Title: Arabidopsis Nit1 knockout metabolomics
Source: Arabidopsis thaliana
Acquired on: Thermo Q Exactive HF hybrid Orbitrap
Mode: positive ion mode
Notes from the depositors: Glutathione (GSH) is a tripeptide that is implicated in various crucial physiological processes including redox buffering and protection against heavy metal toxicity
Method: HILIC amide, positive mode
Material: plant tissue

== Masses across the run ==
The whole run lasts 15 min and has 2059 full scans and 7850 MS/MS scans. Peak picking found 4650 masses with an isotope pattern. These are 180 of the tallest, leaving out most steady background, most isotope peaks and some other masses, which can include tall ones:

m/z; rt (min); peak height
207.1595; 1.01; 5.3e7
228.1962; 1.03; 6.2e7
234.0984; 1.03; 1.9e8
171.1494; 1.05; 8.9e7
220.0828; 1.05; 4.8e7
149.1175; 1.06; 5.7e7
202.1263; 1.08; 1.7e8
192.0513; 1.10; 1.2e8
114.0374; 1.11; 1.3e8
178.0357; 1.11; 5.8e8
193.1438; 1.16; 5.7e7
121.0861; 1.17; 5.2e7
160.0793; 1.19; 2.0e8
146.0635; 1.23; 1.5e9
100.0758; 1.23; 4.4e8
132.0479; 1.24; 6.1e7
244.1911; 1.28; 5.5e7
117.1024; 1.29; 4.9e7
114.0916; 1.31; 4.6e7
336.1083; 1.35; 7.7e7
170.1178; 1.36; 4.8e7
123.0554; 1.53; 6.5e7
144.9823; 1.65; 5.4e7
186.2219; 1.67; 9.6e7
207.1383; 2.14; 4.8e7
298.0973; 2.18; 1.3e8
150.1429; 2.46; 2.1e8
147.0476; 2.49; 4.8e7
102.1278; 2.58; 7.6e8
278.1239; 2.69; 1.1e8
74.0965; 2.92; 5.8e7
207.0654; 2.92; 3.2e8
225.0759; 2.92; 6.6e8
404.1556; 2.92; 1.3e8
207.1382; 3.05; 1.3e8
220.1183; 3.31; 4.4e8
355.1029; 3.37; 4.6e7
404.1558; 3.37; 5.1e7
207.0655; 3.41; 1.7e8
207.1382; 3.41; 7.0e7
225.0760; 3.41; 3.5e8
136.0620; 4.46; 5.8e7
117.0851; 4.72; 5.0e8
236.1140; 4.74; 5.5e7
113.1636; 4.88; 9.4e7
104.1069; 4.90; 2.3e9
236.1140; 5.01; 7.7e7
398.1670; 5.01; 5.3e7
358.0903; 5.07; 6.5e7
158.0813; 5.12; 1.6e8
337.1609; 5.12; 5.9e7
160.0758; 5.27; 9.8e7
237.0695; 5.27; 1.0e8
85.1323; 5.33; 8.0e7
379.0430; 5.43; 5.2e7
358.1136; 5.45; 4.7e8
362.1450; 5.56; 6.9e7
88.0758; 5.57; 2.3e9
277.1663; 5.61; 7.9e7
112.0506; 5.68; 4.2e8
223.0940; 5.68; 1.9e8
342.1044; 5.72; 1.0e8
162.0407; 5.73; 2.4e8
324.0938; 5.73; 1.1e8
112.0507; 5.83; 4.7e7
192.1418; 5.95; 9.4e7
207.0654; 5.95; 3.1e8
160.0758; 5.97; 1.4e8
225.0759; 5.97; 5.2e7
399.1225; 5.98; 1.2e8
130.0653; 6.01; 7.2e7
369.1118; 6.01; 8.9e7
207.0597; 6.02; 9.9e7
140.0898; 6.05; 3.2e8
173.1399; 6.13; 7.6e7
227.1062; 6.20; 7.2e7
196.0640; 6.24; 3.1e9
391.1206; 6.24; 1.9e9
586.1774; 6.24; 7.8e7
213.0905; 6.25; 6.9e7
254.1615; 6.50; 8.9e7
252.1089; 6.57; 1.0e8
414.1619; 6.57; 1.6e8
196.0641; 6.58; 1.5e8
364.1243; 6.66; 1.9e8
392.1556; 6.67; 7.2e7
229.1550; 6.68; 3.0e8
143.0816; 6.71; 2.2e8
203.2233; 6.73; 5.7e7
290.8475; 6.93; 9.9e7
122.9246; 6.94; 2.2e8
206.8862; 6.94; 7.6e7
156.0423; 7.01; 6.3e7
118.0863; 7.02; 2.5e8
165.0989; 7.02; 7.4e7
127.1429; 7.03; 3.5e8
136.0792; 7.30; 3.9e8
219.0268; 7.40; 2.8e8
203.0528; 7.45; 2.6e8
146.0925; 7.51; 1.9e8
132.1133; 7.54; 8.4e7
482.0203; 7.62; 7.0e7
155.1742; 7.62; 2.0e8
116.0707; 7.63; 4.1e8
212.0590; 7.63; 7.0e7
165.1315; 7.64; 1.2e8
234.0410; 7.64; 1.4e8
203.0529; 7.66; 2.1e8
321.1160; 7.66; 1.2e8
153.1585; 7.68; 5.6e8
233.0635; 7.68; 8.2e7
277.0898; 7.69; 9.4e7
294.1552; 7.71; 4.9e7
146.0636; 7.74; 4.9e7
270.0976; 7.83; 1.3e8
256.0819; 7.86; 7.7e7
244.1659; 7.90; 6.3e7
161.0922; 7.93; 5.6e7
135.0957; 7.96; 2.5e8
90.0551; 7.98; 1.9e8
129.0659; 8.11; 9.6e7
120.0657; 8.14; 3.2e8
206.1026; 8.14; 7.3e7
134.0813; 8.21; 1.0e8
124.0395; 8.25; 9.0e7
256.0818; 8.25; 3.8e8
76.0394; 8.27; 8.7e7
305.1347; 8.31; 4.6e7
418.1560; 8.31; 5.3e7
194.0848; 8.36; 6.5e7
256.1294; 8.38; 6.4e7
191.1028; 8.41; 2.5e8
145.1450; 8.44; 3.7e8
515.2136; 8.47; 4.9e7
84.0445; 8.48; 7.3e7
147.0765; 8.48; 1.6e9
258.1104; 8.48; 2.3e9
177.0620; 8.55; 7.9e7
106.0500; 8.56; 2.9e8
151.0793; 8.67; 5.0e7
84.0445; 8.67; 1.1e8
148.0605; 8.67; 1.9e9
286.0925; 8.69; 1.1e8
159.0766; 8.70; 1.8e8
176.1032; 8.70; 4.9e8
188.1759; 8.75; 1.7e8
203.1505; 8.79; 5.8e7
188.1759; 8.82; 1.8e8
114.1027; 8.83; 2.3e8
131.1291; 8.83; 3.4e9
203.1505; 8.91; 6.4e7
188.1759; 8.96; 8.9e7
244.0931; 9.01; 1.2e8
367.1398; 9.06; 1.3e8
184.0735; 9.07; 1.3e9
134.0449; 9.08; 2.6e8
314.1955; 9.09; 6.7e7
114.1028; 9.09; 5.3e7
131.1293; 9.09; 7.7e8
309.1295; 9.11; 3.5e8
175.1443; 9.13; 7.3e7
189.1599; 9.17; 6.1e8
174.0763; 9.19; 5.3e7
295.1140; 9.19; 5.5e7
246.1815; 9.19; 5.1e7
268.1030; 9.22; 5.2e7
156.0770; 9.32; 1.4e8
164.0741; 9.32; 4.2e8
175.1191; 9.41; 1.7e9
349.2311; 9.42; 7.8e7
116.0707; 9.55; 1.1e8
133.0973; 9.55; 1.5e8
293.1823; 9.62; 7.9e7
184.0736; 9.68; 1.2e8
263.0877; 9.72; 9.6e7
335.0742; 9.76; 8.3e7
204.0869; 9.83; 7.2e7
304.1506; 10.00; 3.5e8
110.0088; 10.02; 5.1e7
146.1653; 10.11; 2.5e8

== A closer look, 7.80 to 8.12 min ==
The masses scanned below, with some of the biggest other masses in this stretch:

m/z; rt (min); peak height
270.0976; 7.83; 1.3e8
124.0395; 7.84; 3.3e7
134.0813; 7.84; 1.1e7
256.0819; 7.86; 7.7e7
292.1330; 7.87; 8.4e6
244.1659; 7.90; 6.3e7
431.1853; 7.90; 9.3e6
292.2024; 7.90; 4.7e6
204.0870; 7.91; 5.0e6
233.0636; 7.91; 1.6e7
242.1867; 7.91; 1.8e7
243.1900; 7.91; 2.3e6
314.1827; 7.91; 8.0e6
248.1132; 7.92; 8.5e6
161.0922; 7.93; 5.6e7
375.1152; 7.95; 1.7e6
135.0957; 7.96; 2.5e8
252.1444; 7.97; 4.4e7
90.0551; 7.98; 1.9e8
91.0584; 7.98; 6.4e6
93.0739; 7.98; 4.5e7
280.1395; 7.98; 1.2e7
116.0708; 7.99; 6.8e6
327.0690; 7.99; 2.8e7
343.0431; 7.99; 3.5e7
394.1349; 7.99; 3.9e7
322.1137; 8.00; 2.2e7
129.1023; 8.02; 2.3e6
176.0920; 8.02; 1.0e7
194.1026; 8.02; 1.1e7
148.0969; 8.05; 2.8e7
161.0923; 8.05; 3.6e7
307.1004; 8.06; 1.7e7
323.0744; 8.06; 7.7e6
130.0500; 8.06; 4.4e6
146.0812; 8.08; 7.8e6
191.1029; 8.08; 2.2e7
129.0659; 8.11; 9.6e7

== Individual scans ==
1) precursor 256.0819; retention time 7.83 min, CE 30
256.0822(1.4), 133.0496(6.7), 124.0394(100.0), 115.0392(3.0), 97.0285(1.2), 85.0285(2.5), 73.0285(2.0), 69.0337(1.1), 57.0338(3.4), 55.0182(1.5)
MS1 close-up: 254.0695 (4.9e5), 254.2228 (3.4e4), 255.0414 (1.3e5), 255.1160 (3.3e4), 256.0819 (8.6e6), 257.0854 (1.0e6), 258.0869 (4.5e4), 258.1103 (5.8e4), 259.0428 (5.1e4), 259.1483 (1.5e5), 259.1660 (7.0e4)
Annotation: Likely ribosylnicotinic acid, O=C([O-])c1ccc[n+](C2OC(CO)C(O)C2O)c1 (C11H14NO6, [M]+). (p = 0.83). Class: Organooxygen compounds.
Possible structures for C11H13NO6 [M]+ (probability): ribosylnicotinic acid, O=C([O-])c1ccc[n+](C2OC(CO)C(O)C2O)c1: 0.83; not listed: 0.17
Peak formulas, by exact mass: 124.0394 C6H6NO2+; 133.0496 C5H9O4+; 256.0822 precursor

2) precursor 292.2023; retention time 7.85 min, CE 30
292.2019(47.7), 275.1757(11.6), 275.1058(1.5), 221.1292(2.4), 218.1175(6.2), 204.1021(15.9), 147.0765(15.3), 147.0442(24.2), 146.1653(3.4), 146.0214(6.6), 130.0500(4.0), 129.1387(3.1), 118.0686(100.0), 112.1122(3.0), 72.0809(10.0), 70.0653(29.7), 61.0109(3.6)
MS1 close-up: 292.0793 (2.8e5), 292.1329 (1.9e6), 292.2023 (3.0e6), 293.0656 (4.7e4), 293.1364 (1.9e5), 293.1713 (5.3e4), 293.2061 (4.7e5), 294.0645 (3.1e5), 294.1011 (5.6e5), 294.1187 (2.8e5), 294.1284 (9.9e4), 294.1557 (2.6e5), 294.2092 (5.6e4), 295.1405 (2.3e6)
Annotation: Ion formula C16H26N3O2+; adduct and structure open.

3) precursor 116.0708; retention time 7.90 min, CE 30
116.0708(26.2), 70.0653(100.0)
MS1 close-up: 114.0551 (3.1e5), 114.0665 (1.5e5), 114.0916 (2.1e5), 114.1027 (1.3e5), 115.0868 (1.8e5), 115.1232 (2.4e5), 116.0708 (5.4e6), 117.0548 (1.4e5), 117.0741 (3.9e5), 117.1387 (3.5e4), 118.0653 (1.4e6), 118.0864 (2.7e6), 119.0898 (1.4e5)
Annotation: Proline, O=C(O)C1CCCN1; C5H9NO2, [M+H]+. No standard was run. (p = 0.90). Class: Carboxylic acids and derivatives. This scan alone may not settle the call.
Possible structures for C5H9NO2 [M+H]+ (probability): Proline, O=C(O)C1CCCN1: 0.90; not listed: 0.10
Peak formulas, by exact mass: 70.0653 C4H8N+ pyrrolinium (proline/pyrrolidine immonium); 116.0708 precursor

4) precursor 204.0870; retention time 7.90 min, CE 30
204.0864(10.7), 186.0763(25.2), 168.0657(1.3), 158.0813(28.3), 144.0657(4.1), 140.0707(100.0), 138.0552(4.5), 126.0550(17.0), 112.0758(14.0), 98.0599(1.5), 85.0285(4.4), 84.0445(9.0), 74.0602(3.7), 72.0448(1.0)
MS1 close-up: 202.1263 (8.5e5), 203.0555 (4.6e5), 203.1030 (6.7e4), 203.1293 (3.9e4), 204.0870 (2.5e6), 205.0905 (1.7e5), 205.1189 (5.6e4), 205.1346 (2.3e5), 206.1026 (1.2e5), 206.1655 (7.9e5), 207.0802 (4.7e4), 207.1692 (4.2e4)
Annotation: [M+H]+ of C8H13NO5; best candidate, uncertain: 2-(2-oxopropylamino)pentanedioic acid, CC(=O)CNC(CCC(=O)O)C(=O)O. (p = 0.63). Class: Carboxylic acids and derivatives.
Possible structures for C8H13NO5 [M+H]+ (probability): 2-(2-oxopropylamino)pentanedioic acid, CC(=O)CNC(CCC(=O)O)C(=O)O: 0.63; not listed: 0.37
Peak formulas, by exact mass: 84.0445 C4H6NO+; 85.0285 C4H5O2+; 112.0758 C6H10NO+; 126.0550 C6H8NO2+; 138.0552 C7H8NO2+; 140.0707 C7H10NO2+; 144.0657 C6H10NO3+; 158.0813 C7H12NO3+; 186.0763 C8H12NO4+; 204.0864 precursor

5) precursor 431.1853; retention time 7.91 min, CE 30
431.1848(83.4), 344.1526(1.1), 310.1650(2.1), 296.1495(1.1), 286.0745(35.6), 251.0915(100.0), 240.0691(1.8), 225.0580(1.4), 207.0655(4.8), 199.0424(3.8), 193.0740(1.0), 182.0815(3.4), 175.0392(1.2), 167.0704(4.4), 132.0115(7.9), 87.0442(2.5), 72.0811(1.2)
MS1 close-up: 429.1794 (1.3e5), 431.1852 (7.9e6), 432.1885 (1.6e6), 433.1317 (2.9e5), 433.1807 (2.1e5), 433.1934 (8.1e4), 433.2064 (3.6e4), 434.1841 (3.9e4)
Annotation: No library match. Ranked ion formulas (unconfirmed): C19H31N2O7S+ 0.86. If C19H31N2O7S+: assigned product ions: 286.0745 C12H16NO5S+, 251.0915 C13H15O5+, 207.0655 C11H11O4+, 167.0704 C9H11O3+, 132.0115 C4H6NO2S+.

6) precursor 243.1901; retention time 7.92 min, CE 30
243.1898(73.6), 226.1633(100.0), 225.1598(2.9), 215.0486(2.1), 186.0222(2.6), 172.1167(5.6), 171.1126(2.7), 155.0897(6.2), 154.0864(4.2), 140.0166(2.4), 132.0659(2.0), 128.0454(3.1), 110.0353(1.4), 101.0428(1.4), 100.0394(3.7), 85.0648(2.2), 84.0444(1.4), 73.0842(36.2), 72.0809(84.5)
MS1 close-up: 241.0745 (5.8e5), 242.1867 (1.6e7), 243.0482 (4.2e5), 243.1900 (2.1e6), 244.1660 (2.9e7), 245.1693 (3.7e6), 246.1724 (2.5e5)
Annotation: Ion formula C12H24N3O2+; adduct and structure open. The selected precursor is its M+1 isotope peak.

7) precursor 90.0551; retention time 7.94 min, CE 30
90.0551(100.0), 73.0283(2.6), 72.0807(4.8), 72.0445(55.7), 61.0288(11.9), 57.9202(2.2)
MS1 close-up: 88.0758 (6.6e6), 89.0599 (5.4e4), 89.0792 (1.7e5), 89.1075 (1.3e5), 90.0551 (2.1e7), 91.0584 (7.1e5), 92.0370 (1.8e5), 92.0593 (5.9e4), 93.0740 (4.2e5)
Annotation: Ion formula C3H8NO2+; adduct and structure open. This scan alone may not settle the call. (p = 0.98).
Peak formulas, by exact mass: 61.0288 C2H5O2+; 72.0445 C3H6NO+; 73.0283 C3H5O2+; 90.0551 precursor

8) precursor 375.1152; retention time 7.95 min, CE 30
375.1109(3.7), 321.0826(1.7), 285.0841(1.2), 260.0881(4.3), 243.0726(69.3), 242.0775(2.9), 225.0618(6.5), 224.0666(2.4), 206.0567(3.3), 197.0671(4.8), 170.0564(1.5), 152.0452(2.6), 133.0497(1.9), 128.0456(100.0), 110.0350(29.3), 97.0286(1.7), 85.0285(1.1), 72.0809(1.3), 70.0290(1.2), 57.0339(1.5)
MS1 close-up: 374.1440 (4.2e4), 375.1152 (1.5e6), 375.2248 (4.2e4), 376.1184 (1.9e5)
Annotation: Likely Nc1c(C(=O)NC(CC(=O)O)C(=O)O)ncn1C1OC(CO)C(O)C1O (C13H18N4O9, [M+H]+). (p = 0.74). Class: Purine nucleosides.
Possible structures for C13H18N4O9 [M+H]+ (probability): Nc1c(C(=O)NC(CC(=O)O)C(=O)O)ncn1C1OC(CO)C(O)C1O: 0.74; not listed: 0.26
Peak formulas, by exact mass: 110.0350 C4H4N3O+; 128.0456 C4H6N3O2+; 197.0671 C7H9N4O3+; 225.0618 C8H9N4O4+; 243.0726 C8H11N4O5+; 260.0881 C9H14N3O6+; 375.1109 precursor

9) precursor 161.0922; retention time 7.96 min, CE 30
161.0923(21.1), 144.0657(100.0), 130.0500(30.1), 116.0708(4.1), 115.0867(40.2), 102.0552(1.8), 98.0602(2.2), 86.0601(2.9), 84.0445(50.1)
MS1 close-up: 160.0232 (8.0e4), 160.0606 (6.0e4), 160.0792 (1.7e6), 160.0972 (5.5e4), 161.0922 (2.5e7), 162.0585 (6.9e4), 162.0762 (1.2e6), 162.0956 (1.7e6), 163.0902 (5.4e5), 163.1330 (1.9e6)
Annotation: [M+H]+ of C6H12N2O3; best candidate, uncertain: N5-methylglutamine, CNC(=O)CCC(N)C(=O)O. (p = 0.69). Class: Carboxylic acids and derivatives.
Possible structures for C6H12N2O3 [M+H]+ (probability): N5-methylglutamine, CNC(=O)CCC(N)C(=O)O: 0.69; not listed: 0.31
Peak formulas, by exact mass: 84.0445 C4H6NO+; 115.0867 C5H11N2O+; 116.0708 C5H10NO2+; 130.0500 C5H8NO3+; 144.0657 C6H10NO3+; 161.0923 precursor

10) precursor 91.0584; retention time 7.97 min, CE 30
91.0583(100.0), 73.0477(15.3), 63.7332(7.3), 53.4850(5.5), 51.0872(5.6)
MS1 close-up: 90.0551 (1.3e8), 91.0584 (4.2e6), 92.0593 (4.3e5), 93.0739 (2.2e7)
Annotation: Ion formula C3H8NO2+; adduct and structure open. The selected precursor is its M+1 isotope peak.

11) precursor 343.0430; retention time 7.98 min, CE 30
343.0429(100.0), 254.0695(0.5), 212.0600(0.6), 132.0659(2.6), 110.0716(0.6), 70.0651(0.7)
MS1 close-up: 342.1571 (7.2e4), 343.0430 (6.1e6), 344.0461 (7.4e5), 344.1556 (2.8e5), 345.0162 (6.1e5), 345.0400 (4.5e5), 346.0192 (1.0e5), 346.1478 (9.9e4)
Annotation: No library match. No confident formula. Fragments with one fitting formula: 132.0659 C5H10NO3+, 110.0716 C5H8N3+, 70.0651 C4H8N+. Commonly read as 110.0716 (histidine immonium), 70.0651 (proline immonium), though other structures fit.

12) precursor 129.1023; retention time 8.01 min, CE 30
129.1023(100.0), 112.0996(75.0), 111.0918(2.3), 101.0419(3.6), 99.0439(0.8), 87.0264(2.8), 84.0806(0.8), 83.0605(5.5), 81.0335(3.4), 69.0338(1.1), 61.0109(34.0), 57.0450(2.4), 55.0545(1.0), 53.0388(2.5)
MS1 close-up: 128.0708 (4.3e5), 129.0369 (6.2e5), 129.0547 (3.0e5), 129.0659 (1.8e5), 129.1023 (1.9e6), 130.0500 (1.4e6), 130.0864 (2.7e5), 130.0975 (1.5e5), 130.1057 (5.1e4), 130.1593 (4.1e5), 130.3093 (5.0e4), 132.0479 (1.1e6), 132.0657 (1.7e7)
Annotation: Likely formula C6H12N2O ([M+H]+, ion C6H13N2O+). (p = 0.89).
Possible structures for C6H12N2O [M+H]+ (probability): N-(3,4,5,6-tetrahydro-2H-azepin-7-yl)hydroxylamine, ONC1=NCCCCC1: 0.19; 1-oxido-4-aza-1-azoniabicyclo[2.2.2]octane, [O-][N+]12CCN(CC1)CC2: 0.07; not listed: 0.74
Peak formulas, by exact mass: 83.0605 C4H7N2+; 129.1023 precursor

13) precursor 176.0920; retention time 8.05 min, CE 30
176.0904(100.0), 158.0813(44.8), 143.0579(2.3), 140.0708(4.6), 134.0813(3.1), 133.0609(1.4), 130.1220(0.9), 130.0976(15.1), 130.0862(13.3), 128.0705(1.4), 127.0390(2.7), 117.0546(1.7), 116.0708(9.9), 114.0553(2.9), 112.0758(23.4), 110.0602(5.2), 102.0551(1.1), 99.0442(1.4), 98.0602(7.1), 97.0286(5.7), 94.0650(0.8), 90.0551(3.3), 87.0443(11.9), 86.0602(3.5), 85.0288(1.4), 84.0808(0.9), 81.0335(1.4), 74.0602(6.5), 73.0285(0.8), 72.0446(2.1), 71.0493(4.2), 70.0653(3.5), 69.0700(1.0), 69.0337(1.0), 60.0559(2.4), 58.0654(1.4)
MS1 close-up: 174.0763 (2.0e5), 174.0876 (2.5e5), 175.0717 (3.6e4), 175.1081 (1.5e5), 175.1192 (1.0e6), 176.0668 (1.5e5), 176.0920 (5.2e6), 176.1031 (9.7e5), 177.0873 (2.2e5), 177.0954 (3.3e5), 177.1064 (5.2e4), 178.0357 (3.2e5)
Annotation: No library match. No confident formula. Neutral losses: H2O to 158.0813, CH2O2 to 130.0862, C2H4O2 to 116.0708, CH2O2 + H2O to 112.0758. Fragments with one fitting formula: 158.0813 C7H12NO3+, 134.0813 C5H12NO3+, 130.0976 C5H12N3O+, 130.0862 C6H12NO2+, 116.0708 C5H10NO2+, 114.0553 C5H8NO2+, 112.0758 C6H10NO+, 110.0602 C6H8NO+, 98.0602 C5H8NO+, 90.0551 C3H8NO2+, 87.0443 C4H7O2+, 86.0602 C4H8NO+, 74.0602 C3H8NO+, 71.0493 C4H7O+, 70.0653 C4H8N+.

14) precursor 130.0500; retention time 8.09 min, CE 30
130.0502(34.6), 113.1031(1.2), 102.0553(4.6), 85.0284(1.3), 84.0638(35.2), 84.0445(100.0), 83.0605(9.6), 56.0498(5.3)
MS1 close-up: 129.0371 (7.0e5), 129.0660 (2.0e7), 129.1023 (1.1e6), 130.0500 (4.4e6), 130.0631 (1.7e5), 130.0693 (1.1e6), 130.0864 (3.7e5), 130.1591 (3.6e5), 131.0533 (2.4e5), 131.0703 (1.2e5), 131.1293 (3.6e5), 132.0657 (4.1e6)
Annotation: Likely formula C5H7NO3 ([M+H]+, ion C5H8NO3+). (p = 0.77). Class: Carboxylic acids and derivatives.
Possible structures (probability): glutamic acid, NC(CCC(=O)O)C(=O)O as [M+H-H2O]+: 0.19; Pyroglutamic acid, O=C1CCC(C(=O)O)N1 as [M+H]+: 0.04; 5-hydroxy-2,3-dihydro-1H-pyrrole-2-carboxylic acid, O=C(O)C1CC=C(O)N1 as [M+H]+: 0.03; not listed: 0.74
Peak formulas, by exact mass: 56.0498 C3H6N+; 84.0445 C4H6NO+; 102.0553 C4H8NO2+; 130.0502 precursor

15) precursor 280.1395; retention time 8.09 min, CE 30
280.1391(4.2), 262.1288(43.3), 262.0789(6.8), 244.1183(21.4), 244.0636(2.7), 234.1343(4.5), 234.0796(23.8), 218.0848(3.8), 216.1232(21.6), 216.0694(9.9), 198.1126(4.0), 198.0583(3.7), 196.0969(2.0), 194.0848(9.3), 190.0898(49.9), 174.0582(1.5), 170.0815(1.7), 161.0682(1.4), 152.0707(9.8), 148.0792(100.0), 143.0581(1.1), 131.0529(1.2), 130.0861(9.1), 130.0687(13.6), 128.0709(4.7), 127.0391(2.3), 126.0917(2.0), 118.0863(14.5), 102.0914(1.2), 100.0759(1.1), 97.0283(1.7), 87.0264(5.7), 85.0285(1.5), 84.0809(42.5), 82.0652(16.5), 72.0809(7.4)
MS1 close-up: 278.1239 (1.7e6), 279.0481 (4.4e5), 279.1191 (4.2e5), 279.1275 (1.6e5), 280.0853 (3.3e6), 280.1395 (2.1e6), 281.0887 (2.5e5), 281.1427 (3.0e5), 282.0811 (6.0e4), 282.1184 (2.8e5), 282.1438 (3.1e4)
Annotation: Likely formula C11H21NO7 ([M+H]+, ion C11H22NO7+). Some main peaks are unassigned, so the spectrum may be mixed. The spectrum may be mixed.

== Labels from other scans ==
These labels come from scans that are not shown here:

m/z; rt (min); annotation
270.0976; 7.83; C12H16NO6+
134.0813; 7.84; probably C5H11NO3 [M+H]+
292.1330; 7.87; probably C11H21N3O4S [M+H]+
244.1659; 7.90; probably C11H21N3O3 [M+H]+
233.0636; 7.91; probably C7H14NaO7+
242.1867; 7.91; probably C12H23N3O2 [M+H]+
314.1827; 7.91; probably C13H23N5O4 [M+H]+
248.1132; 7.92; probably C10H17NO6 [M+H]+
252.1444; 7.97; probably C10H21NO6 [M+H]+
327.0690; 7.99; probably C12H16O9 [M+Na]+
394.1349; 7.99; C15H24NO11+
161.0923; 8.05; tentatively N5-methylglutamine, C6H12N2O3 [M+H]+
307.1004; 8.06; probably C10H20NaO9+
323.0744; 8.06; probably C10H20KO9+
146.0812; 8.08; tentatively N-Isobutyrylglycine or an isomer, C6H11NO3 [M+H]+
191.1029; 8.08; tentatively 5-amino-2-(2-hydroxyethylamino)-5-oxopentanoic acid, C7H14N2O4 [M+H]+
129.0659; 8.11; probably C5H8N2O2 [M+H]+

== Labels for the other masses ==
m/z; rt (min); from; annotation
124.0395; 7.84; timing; probably an in-source fragment of the molecule that gives 256.0819 (likely ribosylnicotinic acid)
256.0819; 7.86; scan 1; likely ribosylnicotinic acid, C11H14NO6 [M]+
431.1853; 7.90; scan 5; unassigned
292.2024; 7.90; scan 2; probably C16H26N3O2+
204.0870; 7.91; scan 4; tentatively 2-(2-oxopropylamino)pentanedioic acid, C8H13NO5 [M+H]+
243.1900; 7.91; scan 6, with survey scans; probably an isotope peak of 242.1867
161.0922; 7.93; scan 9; tentatively N5-methylglutamine, C6H12N2O3 [M+H]+
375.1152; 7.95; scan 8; likely Nc1c(C(=O)NC(CC(=O)O)C(=O)O)ncn1C1OC(CO)C(O)C1O, C13H18N4O9 [M+H]+
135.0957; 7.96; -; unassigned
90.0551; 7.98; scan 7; probably C3H8NO2+
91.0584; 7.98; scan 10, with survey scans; probably an isotope peak of 90.0551
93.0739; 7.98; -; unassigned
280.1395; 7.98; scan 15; probably C11H21NO7 [M+H]+ (the spectrum may be mixed)
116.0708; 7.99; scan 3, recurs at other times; likely Proline, C5H9NO2 [M+H]+ (perhaps background, or a peak's tail)
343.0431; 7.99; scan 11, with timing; probably [M+K]+ of the molecule that gives 327.0690 (C12H16O9)
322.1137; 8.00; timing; probably [M+NH4]+ of the molecule that gives 327.0690 (C12H16O9)
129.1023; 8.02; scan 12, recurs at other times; probably C6H12N2O [M+H]+ (perhaps background, or a peak's tail)
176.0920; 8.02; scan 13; unassigned
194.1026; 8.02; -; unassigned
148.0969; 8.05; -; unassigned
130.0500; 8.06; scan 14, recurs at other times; probably C5H7NO3 [M+H]+ (perhaps background, or a peak's tail)

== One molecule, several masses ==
- At 7.86 min, 2 masses probably come from one molecule, likely ribosylnicotinic acid (C11H14NO6): 256.0819 [M]+ and 124.0395 fragment.
- At 7.99 min, 3 masses probably come from one molecule, C12H16O9: 327.0690 [M+Na]+, 322.1137 [M+NH4]+ and 343.0431 [M+K]+.